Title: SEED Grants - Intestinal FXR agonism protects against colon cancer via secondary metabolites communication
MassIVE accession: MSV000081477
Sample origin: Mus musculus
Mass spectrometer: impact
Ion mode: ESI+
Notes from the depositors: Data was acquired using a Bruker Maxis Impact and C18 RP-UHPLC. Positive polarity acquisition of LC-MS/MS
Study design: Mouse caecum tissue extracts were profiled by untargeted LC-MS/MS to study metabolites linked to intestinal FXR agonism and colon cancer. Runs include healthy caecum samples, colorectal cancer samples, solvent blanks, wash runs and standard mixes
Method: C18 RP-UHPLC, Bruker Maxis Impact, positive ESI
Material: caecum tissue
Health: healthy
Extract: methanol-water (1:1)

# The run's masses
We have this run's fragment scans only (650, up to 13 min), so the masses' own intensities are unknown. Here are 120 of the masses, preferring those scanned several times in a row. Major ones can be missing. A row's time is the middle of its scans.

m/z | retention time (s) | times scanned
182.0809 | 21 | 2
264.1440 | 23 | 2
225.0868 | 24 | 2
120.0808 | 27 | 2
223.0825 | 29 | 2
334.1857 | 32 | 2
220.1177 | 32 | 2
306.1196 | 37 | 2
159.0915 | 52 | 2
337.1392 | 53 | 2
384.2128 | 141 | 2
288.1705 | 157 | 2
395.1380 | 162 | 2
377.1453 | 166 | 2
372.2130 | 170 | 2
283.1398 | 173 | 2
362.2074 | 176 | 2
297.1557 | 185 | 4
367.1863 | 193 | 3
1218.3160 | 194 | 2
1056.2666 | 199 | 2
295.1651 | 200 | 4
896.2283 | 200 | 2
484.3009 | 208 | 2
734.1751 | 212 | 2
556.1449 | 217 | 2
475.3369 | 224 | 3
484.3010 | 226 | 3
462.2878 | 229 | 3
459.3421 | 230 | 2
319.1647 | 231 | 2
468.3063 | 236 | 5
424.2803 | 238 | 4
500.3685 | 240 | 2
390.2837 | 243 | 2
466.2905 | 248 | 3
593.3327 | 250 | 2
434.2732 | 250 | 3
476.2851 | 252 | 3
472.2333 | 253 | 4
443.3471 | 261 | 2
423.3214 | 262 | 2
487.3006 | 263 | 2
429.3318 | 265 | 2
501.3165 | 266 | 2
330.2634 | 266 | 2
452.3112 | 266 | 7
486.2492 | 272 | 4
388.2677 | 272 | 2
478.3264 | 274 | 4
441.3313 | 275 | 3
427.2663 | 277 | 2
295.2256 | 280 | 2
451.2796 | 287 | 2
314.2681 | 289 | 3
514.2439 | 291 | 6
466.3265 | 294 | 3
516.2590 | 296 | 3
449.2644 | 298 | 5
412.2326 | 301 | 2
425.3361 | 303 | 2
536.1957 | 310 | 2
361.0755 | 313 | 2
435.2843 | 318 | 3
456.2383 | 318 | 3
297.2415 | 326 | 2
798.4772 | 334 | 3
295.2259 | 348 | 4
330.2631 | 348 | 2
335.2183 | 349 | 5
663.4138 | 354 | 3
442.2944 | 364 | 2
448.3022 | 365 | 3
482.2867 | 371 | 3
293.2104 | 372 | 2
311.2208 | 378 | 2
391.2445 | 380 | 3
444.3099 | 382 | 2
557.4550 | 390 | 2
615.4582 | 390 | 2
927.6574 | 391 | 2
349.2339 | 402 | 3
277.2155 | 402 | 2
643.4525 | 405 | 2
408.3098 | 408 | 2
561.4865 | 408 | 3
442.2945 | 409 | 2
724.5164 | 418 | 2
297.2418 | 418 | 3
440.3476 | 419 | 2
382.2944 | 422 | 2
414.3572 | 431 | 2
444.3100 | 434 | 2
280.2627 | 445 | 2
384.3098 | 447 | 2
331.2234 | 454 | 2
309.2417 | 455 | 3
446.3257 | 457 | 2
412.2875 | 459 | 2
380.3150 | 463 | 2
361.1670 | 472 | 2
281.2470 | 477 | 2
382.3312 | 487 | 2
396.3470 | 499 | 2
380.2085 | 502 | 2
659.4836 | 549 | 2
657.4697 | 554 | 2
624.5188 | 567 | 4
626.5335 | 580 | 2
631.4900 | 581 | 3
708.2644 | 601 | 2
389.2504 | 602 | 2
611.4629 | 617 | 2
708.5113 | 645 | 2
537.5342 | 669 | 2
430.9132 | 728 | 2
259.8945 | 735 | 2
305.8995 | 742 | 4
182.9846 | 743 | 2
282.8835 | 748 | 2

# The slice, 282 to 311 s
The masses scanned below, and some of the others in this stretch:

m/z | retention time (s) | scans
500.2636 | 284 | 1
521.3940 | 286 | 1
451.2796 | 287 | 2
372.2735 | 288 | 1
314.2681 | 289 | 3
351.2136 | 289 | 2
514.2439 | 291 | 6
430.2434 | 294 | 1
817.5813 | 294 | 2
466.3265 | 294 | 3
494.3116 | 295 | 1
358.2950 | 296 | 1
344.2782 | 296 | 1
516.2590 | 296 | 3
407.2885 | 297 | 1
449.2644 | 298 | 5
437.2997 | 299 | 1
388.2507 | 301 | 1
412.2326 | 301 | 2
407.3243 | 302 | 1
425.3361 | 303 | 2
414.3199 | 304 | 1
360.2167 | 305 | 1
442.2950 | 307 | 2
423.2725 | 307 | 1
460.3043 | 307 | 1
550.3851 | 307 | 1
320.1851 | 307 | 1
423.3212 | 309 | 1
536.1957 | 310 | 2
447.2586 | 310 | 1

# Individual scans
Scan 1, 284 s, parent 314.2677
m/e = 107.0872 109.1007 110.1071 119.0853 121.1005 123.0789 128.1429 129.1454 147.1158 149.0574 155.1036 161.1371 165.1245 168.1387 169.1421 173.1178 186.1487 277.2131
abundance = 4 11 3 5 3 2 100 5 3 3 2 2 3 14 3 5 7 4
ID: Ion formula C18H36NO3+; adduct and structure open. Confidence 0.99.
Peak assignments:
  186.1487 C10H20NO2+
  173.1178 C9H17O3+
  168.1387 C10H18NO+
  128.1429 C8H18N+
  119.0853 C9H11+
  109.1007 C8H13+

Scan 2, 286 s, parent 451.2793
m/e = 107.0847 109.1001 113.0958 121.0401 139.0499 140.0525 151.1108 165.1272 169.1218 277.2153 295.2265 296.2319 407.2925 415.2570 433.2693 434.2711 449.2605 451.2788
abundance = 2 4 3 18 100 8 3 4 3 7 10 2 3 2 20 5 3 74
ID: Ion formula probably C24H39N2O6+. Confidence 0.59.
Peak assignments:
  451.2788 C24H39N2O6+ precursor
  433.2693 C24H37N2O5+
  295.2265 C18H31O3+
  277.2153 C18H29O2+
  139.0499 C6H7N2O2+
  121.0401 C6H5N2O+
  109.1001 C8H13+

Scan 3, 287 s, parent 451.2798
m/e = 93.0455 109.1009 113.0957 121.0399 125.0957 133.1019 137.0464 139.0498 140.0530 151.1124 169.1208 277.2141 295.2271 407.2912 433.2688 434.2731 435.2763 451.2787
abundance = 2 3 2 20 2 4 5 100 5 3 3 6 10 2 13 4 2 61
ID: Ion formula probably C24H39N2O6+. Confidence 0.59.
Peak assignments:
  451.2787 C24H39N2O6+ precursor
  433.2688 C24H37N2O5+
  295.2271 C18H31O3+
  139.0498 C6H7N2O2+
  121.0399 C6H5N2O+

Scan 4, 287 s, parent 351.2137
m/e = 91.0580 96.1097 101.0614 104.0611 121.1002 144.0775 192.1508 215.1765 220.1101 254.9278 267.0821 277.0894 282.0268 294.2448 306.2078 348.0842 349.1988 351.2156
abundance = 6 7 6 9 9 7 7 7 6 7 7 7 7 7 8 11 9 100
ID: Ion formula probably C18H32NaO5+. This spectrum alone may not be enough to confirm it.

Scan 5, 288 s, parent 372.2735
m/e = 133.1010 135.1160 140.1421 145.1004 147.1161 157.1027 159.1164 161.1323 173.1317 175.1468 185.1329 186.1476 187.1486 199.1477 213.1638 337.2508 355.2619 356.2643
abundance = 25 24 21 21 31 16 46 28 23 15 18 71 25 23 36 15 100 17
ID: Fragments with one fitting formula: 161.1323 C12H17+, 159.1164 C12H15+, 147.1161 C11H15+, 133.1010 C10H13+.

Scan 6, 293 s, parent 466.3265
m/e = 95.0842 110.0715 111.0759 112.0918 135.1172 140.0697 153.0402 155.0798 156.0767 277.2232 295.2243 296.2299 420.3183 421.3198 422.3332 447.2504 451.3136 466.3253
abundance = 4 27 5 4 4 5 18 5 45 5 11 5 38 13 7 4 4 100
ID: Ion formula probably C25H44N3O5+.

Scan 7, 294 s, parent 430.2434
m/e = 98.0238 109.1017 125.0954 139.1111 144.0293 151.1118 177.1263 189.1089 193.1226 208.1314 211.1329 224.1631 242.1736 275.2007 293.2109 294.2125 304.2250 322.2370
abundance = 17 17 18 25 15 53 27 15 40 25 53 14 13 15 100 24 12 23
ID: Fragments with one fitting formula: 151.1118 C10H15O+, 144.0293 C5H6NO4+, 109.1017 C8H13+, 98.0238 C4H4NO2+.

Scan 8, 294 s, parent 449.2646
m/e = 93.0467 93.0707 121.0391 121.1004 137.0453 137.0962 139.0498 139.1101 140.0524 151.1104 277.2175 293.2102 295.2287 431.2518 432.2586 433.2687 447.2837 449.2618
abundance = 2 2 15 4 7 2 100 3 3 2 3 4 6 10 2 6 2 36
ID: Fragments with one fitting formula: 139.0498 C6H7N2O2+, 137.0453 C5H5N4O+.

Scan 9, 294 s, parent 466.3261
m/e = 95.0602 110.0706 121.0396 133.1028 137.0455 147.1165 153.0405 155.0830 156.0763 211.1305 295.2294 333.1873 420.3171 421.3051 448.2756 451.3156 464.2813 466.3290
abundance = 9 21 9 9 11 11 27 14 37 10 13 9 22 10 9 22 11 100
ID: Ion formula C25H44N3O5+; adduct and structure open. This scan alone may not settle the call.

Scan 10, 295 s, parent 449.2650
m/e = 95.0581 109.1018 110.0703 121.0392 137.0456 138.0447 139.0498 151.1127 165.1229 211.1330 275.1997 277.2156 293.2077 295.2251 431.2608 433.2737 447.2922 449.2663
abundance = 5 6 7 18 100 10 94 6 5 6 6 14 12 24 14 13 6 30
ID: Fragments with one fitting formula: 139.0498 C6H7N2O2+, 137.0456 C5H5N4O+.

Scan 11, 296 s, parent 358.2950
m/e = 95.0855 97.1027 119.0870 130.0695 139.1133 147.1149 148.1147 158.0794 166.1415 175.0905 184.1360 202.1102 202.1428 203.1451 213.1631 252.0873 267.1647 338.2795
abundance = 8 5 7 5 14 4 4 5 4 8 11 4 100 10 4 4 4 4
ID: Ion formula probably C20H40NO4+. Confidence 0.80.
Peak assignments:
  202.1428 C10H20NO3+
  95.0855 C7H11+

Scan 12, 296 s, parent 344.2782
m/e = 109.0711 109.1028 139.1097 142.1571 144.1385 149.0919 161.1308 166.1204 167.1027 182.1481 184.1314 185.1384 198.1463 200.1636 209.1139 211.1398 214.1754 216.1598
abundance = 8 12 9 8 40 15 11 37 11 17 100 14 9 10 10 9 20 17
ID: Fragments with one fitting formula: 144.1385 C8H18NO+.

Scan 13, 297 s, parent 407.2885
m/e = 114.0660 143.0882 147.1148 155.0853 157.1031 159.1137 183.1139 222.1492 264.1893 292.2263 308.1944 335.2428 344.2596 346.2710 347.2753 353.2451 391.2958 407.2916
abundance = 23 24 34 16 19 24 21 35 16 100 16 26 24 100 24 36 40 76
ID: Fragments with one fitting formula: 155.0853 C12H11+, 114.0660 C4H8N3O+.

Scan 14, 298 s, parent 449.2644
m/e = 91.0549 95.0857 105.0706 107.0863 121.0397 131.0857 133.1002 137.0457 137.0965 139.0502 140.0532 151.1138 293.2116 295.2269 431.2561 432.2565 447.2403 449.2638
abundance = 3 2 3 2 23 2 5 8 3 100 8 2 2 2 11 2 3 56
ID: Fragments with one fitting formula: 139.0502 C6H7N2O2+, 137.0457 C5H5N4O+.

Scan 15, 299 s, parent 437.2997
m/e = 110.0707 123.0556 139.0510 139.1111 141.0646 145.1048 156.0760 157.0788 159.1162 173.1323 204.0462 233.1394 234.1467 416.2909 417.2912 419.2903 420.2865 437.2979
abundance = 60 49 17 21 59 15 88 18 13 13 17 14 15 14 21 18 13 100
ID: Mass differences fit H2O to 419.2903. Fragments with one fitting formula: 173.1323 C13H17+, 159.1162 C12H15+, 123.0556 C6H7N2O+, 110.0707 C5H8N3+. Commonly read as 110.0707 (histidine immonium), though other structures fit.

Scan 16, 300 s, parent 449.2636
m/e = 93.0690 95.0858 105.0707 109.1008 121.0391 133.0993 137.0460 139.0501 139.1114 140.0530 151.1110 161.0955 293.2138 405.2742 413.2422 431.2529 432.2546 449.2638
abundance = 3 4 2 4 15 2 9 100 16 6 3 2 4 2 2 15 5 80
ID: Mass differences fit H2O to 431.2529. Fragments with one fitting formula: 139.1114 C9H15O+, 139.0501 C6H7N2O2+, 137.0460 C5H5N4O+.

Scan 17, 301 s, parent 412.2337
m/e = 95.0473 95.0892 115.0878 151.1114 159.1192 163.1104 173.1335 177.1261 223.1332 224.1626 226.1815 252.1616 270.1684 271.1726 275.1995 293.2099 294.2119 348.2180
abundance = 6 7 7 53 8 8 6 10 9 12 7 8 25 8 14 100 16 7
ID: Ion formula probably C21H34NO7+. This scan alone may not settle the call. Confidence 0.75.
Peak assignments:
  293.2099 C18H29O3+
  275.1995 C18H27O2+
  223.1332 C13H19O3+
  151.1114 C10H15O+

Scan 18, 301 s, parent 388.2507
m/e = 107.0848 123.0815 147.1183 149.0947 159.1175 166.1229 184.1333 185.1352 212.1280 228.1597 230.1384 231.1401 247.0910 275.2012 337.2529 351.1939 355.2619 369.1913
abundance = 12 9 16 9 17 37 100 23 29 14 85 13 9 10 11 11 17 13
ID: Candidate ion formulas, none certain: C20H38NO4S+, score 0.60. The first would be C20H37NO4S as [M+H]+. Under C20H38NO4S+: peaks explained: 275.2012 C18H27O2+, 230.1384 C11H20NO4+, 228.1597 C12H22NO3+, 212.1280 C11H18NO3+, 184.1333 C10H18NO2+, 166.1229 C10H16NO+, 159.1175 C12H15+, 107.0848 C8H11+.

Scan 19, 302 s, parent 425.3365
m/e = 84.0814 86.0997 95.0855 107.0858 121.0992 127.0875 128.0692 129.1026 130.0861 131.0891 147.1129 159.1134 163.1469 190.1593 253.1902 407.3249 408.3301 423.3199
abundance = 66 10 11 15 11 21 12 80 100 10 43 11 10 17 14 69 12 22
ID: Ion C24H45N2O4+, likely [M+H]+ of C24H44N2O4; structure open. Confidence 0.85.
Peak assignments:
  253.1902 C14H25N2O2+
  190.1593 C13H20N+
  159.1134 C7H15N2O2+
  147.1129 C6H15N2O2+
  130.0861 C6H12NO2+
  129.1026 C6H13N2O+
  127.0875 C6H11N2O+
  107.0858 C8H11+
  95.0855 C7H11+
  84.0814 C5H10N+

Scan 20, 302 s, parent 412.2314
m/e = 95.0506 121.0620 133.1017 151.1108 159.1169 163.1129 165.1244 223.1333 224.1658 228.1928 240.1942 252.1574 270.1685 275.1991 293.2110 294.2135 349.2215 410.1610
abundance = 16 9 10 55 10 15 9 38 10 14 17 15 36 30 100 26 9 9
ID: Ion formula probably C21H34NO7+. This scan alone may not settle the call. Confidence 0.76.
Peak assignments:
  293.2110 C18H29O3+
  223.1333 C13H19O3+
  159.1169 C12H15+
  151.1108 C10H15O+
  133.1017 C10H13+

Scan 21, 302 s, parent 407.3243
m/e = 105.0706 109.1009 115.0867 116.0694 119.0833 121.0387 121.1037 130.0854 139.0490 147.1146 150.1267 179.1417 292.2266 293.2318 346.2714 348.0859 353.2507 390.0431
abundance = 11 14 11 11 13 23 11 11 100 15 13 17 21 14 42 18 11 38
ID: Fragments with one fitting formula: 115.0867 C5H11N2O+, 109.1009 C8H13+.

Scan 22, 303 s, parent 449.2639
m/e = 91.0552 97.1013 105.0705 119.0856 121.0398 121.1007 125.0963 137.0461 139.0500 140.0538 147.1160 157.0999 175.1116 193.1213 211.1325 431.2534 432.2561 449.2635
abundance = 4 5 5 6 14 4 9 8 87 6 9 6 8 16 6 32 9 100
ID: Mass differences fit H2O to 431.2534. Fragments with one fitting formula: 139.0500 C6H7N2O2+, 125.0963 C8H13O+, 119.0856 C9H11+, 97.1013 C7H13+.

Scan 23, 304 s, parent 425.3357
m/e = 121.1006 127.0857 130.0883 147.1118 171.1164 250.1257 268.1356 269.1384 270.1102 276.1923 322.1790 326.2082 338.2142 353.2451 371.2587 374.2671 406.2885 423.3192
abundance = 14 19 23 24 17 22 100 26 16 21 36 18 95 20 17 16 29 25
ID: Ion formula C24H45N2O4+; adduct and structure open. This scan alone may not settle the call. Much of the strong signal is not assigned to this ion.

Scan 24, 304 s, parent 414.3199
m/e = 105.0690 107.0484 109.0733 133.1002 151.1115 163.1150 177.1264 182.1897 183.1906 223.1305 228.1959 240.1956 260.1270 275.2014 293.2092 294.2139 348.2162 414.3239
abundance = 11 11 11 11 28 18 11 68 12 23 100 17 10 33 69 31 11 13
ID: Fragments with one fitting formula: 151.1115 C10H15O+.

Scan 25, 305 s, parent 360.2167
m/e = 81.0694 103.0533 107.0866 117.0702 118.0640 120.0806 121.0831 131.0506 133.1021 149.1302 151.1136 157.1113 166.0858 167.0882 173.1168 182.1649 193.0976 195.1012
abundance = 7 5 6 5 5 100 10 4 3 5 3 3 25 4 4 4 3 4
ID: Ion formula C21H30NO4+; adduct and structure open. Confidence 0.98. Likely class: Carboxylic acids and derivatives.
Peak assignments:
  195.1012 C11H15O3+
  173.1168 C9H17O3+
  166.0858 C9H12NO2+
  120.0806 C8H10N+
  118.0640 C8H8N+
  117.0702 C9H9+
  103.0533 C8H7+
  81.0694 C6H9+

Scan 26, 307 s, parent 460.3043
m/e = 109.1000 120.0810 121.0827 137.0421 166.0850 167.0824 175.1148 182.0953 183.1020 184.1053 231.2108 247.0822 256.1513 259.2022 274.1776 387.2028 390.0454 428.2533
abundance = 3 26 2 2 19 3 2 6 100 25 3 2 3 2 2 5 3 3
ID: Ion formula probably C27H42NO5+. Confidence 0.54.
Peak assignments:
  183.1020 C10H15O3+
  182.0953 C13H12N+
  120.0810 C8H10N+

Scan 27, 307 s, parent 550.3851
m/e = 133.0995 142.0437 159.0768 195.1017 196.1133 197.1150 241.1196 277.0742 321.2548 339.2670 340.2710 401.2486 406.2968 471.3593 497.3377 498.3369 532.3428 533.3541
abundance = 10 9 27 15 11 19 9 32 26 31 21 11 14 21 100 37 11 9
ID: Tentatively Citrulline-UDCA, CC(CCC(=O)NC(CCCNC(N)=O)C(=O)O)C1CCC2C3C(O)CC4CC(O)CCC4(C)C3CCC12C or a related isomer (C30H51N3O6, [M+H]+). Confidence 0.62.
Peak assignments:
  497.3377 C30H45N2O4+
  471.3593 C29H47N2O3+
  406.2968 C27H38N2O+•
  339.2670 C24H35O+
  197.1150 C9H15N3O2+•
  195.1017 C11H15O3+
  159.0768 C6H11N2O3+
Structure candidates for C30H51N3O6 [M+H]+, most likely first:
  Citrulline-UDCA, CC(CCC(=O)NC(CCCNC(N)=O)C(=O)O)C1CCC2C3C(O)CC4CC(O)CCC4(C)C3CCC12C: 0.07
  Citrulline-DCA, CC(CCC(=O)NC(CCCNC(N)=O)C(=O)O)C1CCC2C3CCC4CC(O)CCC4(C)C3CC(O)C12C: 0.04
  not listed: 0.89

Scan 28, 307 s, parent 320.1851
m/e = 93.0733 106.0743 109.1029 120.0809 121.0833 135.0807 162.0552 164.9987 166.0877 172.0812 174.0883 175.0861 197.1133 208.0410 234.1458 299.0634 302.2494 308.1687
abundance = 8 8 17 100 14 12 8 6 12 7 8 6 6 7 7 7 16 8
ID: Ion C18H26NO4+, likely [M+H]+ of C18H25NO4; structure open. Confidence 0.79.
Peak assignments:
  162.0552 C9H8NO2+
  135.0807 C9H11O+
  120.0809 C8H10N+

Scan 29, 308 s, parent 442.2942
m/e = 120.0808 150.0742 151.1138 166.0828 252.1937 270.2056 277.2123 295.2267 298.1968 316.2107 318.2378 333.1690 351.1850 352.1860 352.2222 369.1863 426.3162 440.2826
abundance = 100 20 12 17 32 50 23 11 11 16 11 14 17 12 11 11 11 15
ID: Ion formula probably C27H40NO4+.

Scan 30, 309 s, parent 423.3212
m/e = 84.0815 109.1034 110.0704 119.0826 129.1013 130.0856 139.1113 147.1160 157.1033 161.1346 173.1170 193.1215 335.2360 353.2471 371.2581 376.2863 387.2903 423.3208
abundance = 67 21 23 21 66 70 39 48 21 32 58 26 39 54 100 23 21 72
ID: Fragments with one fitting formula: 173.1170 C9H17O3+, 139.1113 C9H15O+.

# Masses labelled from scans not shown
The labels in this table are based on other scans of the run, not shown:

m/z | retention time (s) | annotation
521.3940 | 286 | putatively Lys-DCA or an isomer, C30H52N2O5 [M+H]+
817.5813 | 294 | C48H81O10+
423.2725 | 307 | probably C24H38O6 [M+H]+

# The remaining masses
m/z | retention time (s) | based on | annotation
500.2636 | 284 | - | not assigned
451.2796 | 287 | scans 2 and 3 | tentatively C24H39N2O6+
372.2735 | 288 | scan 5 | not assigned
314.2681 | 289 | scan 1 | C18H36NO3+
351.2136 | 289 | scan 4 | tentatively C18H32NaO5+
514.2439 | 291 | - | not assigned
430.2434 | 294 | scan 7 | not assigned
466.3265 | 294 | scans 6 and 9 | tentatively C25H44N3O5+
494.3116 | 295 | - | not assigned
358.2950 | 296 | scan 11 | tentatively C20H40NO4+
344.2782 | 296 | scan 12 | not assigned
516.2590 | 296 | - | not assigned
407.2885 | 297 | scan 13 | not assigned
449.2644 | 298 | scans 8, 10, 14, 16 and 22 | not assigned
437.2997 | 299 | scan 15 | not assigned
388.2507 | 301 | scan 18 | not assigned
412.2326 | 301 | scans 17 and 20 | tentatively C21H34NO7+
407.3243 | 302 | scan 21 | not assigned
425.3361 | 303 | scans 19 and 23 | probably C24H44N2O4 [M+H]+
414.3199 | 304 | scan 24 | not assigned
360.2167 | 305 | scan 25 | C21H30NO4+
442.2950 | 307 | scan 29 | tentatively C27H40NO4+
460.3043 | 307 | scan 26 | tentatively C27H42NO5+
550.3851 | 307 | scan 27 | tentatively Citrulline-UDCA or an isomer, C30H51N3O6 [M+H]+
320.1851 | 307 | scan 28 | probably C18H25NO4 [M+H]+
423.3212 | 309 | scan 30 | not assigned
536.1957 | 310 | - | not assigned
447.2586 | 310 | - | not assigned